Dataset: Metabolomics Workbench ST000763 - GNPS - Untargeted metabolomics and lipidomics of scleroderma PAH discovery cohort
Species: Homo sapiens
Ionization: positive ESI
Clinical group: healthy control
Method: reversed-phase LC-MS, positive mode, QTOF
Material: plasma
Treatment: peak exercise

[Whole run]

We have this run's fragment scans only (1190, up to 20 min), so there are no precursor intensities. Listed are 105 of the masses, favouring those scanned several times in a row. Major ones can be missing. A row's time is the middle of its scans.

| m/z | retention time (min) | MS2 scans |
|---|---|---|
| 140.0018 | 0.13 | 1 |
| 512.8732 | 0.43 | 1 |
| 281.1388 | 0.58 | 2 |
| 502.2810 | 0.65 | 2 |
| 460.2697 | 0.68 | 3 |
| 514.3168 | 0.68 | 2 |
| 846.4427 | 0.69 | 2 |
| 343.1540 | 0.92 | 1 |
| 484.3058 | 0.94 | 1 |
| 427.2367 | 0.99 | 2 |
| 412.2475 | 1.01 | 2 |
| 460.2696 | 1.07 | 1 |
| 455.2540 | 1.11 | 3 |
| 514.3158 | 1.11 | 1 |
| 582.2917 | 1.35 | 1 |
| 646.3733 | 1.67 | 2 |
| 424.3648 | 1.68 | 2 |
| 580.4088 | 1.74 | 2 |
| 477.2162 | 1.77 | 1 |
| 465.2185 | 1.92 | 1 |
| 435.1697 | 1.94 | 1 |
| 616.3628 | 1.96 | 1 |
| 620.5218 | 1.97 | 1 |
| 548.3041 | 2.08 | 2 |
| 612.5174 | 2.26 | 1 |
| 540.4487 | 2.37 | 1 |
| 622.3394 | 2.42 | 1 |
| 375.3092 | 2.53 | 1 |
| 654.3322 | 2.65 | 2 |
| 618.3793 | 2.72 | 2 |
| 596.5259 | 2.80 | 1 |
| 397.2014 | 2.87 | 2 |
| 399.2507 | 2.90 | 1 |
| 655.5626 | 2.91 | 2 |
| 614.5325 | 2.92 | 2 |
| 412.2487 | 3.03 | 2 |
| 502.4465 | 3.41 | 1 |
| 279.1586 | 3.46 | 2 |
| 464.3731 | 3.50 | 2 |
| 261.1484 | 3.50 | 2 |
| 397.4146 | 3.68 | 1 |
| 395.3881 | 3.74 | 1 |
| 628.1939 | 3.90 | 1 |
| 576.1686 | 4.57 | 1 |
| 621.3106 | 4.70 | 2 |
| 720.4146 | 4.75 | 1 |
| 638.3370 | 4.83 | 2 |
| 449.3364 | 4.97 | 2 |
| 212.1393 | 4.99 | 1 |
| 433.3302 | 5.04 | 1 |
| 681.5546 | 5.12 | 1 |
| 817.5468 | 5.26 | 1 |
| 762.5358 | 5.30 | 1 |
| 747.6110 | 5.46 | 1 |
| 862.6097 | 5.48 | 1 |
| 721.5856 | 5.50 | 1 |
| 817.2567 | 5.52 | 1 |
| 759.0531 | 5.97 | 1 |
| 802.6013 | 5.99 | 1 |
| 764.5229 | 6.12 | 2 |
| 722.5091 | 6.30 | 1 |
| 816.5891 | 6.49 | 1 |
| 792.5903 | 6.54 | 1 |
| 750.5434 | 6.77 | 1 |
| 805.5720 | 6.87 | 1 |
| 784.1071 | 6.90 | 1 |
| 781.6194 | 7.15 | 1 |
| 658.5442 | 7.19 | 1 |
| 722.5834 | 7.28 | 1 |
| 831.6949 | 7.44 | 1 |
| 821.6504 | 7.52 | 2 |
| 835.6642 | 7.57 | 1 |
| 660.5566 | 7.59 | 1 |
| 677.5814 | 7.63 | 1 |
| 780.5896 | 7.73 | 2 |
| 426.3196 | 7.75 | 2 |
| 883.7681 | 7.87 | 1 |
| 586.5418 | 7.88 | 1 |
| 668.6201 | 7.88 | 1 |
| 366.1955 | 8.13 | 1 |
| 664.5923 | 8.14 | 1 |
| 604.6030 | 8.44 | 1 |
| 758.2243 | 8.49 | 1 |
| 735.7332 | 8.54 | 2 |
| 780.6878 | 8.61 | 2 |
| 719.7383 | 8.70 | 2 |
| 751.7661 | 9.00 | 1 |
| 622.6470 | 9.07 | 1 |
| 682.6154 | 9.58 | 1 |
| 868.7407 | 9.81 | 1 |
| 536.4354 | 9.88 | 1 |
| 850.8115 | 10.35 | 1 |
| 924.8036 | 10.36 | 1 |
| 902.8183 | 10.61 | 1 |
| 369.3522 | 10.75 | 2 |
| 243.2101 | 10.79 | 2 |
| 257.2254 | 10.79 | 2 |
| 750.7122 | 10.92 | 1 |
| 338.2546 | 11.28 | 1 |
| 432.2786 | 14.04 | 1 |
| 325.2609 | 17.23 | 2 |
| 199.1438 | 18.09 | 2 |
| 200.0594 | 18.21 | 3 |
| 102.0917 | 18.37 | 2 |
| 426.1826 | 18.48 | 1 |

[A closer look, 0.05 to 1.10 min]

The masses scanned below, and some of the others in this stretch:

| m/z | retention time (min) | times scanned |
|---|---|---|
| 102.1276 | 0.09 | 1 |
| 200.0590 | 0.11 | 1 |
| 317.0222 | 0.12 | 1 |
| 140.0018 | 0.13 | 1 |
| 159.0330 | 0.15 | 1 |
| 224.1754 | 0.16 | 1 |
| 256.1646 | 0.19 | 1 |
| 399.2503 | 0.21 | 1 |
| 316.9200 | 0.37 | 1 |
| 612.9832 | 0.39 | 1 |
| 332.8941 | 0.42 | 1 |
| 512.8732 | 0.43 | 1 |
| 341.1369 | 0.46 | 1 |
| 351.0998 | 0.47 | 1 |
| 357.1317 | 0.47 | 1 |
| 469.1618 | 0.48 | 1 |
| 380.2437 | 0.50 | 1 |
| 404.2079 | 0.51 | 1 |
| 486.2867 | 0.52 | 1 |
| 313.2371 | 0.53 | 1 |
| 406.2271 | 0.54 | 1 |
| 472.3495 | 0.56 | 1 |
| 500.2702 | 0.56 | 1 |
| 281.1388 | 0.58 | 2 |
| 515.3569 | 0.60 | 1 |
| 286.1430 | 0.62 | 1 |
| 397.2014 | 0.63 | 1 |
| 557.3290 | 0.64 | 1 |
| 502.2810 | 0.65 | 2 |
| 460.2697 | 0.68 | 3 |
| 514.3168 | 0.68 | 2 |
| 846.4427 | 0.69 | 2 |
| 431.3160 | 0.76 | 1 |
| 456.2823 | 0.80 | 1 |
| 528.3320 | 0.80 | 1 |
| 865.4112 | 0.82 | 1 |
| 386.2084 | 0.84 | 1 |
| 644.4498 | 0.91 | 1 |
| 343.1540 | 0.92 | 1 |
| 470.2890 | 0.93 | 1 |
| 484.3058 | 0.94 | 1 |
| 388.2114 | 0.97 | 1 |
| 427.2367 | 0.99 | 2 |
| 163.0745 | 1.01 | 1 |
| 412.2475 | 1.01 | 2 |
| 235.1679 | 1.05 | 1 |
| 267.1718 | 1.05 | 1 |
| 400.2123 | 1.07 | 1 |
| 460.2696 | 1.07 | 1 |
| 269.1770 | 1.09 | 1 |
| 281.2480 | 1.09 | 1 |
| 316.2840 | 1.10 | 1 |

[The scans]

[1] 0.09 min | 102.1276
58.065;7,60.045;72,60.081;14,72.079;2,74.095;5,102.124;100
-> Losses from the precursor: C3H6 to 60.081. By mass alone: 60.081 C3H10N+, 58.065 C3H8N+.

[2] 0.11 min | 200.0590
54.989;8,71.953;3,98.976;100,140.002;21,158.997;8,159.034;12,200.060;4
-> Likely calcium adduct ion: CaC7H14NO3+.

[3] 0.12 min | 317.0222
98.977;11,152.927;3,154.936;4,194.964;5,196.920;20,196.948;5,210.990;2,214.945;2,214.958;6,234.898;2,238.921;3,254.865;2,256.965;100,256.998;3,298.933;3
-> Reads as inorganic or metal-containing ion.

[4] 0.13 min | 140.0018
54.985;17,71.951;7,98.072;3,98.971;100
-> Reads as inorganic or metal-containing ion.

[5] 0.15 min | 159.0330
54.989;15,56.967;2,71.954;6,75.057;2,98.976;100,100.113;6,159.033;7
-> Reads as inorganic or metal-containing ion.

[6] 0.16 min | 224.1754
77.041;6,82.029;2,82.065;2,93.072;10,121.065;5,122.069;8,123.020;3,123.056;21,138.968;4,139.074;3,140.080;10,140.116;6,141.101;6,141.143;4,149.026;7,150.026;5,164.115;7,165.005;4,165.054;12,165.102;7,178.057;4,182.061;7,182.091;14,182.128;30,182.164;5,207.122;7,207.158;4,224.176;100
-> Losses from the precursor: C2H2O to 182.164, C3H6 to 182.128, C3H9N to 165.102. By mass alone: 82.029 C4H4NO+.

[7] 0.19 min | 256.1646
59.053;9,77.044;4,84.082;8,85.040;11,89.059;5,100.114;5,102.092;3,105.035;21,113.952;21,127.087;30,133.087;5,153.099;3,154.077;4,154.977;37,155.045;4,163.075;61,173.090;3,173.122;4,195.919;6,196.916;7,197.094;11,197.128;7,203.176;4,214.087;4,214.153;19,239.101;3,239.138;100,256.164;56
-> Tentative composition C12H22N3O3+.
Peak assignments:
m/z 256.164 precursor
m/z 239.138 C12H19N2O3+ loss of NH3
m/z 197.128 C10H17N2O2+ loss of C2H5NO
m/z 197.094 C9H13N2O3+ loss of C3H9N
m/z 163.075 C10H11O2+
m/z 127.087 C6H11N2O+
m/z 105.035 C7H5O+
m/z 100.114 C6H14N+
m/z 85.040 C3H5N2O+
m/z 84.082 C5H10N+

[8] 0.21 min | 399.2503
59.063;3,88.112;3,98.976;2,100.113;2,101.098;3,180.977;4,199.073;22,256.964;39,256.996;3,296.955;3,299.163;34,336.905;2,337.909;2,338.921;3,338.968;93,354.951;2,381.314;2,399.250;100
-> Tentative composition C18H40O7P+.

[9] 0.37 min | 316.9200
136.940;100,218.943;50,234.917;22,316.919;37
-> Likely salt cluster ion: C4H9O8PNaK2+.

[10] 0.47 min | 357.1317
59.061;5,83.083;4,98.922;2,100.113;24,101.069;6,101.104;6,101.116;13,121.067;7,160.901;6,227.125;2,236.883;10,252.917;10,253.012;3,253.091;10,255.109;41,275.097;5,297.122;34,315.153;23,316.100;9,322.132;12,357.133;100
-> By mass alone: 100.113 C6H14N+, 59.061 C2H7N2+.

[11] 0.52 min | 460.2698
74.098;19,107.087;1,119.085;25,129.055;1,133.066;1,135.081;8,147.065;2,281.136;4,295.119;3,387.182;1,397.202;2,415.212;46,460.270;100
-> Tentative composition C26H38NO6+.
Peak assignments:
m/z 460.270 precursor
m/z 415.212 C24H31O6+ loss of C2H7N
m/z 295.119 C15H19O6+
m/z 147.065 C6H11O4+
m/z 135.081 C9H11O+
m/z 119.085 C9H11+
m/z 74.098 C4H12N+

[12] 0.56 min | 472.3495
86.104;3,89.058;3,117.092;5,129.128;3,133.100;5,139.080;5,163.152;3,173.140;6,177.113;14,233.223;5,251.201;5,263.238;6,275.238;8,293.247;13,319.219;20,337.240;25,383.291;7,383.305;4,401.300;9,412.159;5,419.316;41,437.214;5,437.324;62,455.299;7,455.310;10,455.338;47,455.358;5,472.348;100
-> Tentative composition C22H50NO9+. The call may need more than this one scan.

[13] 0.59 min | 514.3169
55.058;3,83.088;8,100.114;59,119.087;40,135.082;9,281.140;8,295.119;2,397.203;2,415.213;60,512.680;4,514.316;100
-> Candidate ion formulas, none certain: C30H44NO6+, score 0.36. By mass alone: 119.087 C9H11+, 100.114 C6H14N+.

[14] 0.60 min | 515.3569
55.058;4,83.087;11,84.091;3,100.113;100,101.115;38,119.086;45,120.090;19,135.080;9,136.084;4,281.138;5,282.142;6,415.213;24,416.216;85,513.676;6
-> By mass alone: 119.086 C9H11+, 100.113 C6H14N+, 83.087 C6H11+.

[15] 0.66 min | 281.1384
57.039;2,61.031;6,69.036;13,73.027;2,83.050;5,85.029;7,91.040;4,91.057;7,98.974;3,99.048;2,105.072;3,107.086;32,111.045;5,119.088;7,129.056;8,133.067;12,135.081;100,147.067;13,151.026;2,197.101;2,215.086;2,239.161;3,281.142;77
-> Candidate ion formulas, none certain: C15H21O5+, score 0.73. Top candidate: [M+H]+ of C15H20O5. Under C15H21O5+: assigned product ions: 147.067 C6H11O4+, 135.081 C9H11O+, 129.056 C6H9O3+, 111.045 C6H7O2+, 107.086 C8H11+, 91.040 C3H7O3+, 85.029 C4H5O2+, 83.050 C5H7O+. Losses from the precursor: C6H10O4 to 135.081.

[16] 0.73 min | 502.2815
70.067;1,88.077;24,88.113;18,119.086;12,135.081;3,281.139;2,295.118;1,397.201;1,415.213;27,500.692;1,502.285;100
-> Candidate ion formulas, none certain: C28H40NO7+, score 0.33. By mass alone: 119.086 C9H11+, 88.113 C5H14N+, 88.077 C4H10NO+.

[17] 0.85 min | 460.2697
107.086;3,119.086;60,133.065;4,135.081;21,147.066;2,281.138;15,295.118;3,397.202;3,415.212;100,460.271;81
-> Tentative composition C26H38NO6+.
Peak assignments:
m/z 460.271 precursor
m/z 415.212 C24H31O6+ loss of C2H7N
m/z 281.138 C15H21O5+
m/z 135.081 C9H11O+
m/z 119.086 C9H11+

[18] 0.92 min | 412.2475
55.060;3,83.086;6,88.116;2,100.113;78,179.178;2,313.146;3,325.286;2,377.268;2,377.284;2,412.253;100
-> Candidate ion formulas, none certain: C25H34NO4+, score 0.45. By mass alone: 100.113 C6H14N+, 83.086 C6H11+.

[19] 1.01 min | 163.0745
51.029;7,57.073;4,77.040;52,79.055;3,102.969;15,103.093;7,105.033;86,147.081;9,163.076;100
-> Composition C10H11O2+; not identified further.
Peak assignments:
m/z 163.076 precursor
m/z 105.033 C7H5O+ loss of C3H6O
m/z 77.040 C6H5+ loss of C4H6O2
Candidates, with the chance of each:
Allyl benzoate, C=CCOC(=O)c1ccccc1 as [M+H]+ (0.32)
Benzoylacetone, CC(=O)CC(=O)c1ccccc1 as [M+H]+ (0.07)
cyclopropyl benzoate, O=C(OC1CC1)c1ccccc1 as [M+H]+ (0.04)
3-hydroxypropyl benzoate, O=C(OCCCO)c1ccccc1 as [M+H-H2O]+ (0.03)
2-hydroxypropyl benzoate, CC(O)COC(=O)c1ccccc1 as [M+H-H2O]+ (0.03)
not listed (0.51)

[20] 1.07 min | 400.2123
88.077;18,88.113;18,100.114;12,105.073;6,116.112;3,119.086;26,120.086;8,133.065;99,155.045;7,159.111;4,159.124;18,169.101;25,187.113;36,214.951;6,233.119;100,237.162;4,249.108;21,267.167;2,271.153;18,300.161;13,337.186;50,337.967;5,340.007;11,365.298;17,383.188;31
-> Composition C23H30NO5+; not identified further.
Peak assignments:
m/z 383.188 C23H27O5+ loss of NH3
m/z 300.161 C18H22NO3+
m/z 271.153 C14H23O5+
m/z 233.119 C14H17O3+
m/z 187.113 C13H15O+
m/z 169.101 C13H13+
m/z 133.065 C9H9O+
m/z 119.086 C9H11+

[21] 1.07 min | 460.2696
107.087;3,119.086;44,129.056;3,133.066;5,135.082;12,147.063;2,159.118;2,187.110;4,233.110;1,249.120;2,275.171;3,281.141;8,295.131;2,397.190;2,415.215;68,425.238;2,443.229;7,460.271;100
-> Tentative composition C26H38NO6+.
Peak assignments:
m/z 460.271 precursor
m/z 415.215 C24H31O6+ loss of C2H7N
m/z 135.082 C9H11O+
m/z 133.066 C9H9O+
m/z 119.086 C9H11+

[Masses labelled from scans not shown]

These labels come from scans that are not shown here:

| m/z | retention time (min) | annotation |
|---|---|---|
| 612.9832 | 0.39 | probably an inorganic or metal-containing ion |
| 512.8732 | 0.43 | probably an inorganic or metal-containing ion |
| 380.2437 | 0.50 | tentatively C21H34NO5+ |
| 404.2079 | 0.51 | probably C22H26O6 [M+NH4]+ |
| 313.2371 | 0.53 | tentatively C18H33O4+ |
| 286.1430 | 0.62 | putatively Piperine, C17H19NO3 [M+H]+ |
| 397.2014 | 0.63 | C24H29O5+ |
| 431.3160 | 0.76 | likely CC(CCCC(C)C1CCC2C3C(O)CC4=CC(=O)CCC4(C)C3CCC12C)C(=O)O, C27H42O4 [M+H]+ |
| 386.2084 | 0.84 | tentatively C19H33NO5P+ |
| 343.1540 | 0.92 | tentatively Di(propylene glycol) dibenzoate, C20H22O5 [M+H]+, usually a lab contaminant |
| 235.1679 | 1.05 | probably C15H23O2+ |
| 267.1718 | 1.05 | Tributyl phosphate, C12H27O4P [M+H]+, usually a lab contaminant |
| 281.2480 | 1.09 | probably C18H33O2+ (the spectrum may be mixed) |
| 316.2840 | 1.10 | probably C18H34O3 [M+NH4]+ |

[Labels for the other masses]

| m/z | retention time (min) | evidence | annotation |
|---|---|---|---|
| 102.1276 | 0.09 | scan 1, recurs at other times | unknown (perhaps background, or a peak's tail) |
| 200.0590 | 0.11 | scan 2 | probably a calcium adduct ion |
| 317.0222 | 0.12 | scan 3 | probably an inorganic or metal-containing ion |
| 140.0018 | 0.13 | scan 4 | probably an inorganic or metal-containing ion |
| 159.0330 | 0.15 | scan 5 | probably an inorganic or metal-containing ion |
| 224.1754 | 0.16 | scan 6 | unknown |
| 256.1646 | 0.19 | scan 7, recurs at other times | tentatively C12H22N3O3+ (perhaps background, or a peak's tail) |
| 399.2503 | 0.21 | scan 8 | tentatively C18H40O7P+ |
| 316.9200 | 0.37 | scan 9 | probably a salt cluster ion |
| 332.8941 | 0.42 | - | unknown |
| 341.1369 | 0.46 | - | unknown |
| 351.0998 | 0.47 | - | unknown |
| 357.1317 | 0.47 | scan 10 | unknown |
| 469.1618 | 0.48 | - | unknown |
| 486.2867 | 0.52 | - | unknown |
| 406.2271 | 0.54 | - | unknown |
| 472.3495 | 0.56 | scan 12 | tentatively C22H50NO9+ |
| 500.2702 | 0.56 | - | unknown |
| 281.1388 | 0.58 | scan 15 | unknown |
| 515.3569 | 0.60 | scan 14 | unknown |
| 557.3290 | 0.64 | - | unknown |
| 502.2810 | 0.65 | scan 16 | unknown |
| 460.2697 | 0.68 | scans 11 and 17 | tentatively C26H38NO6+ |
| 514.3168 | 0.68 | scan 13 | unknown |
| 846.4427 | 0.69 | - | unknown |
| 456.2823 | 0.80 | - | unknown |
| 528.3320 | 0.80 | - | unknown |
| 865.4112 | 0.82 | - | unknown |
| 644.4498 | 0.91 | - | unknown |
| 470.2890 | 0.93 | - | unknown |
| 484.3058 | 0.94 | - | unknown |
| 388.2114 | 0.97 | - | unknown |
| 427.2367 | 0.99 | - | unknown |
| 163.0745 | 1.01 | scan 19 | C10H11O2+ |
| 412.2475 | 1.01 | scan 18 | unknown |
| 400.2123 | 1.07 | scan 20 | C23H30NO5+ |
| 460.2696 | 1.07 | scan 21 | tentatively C26H38NO6+ |
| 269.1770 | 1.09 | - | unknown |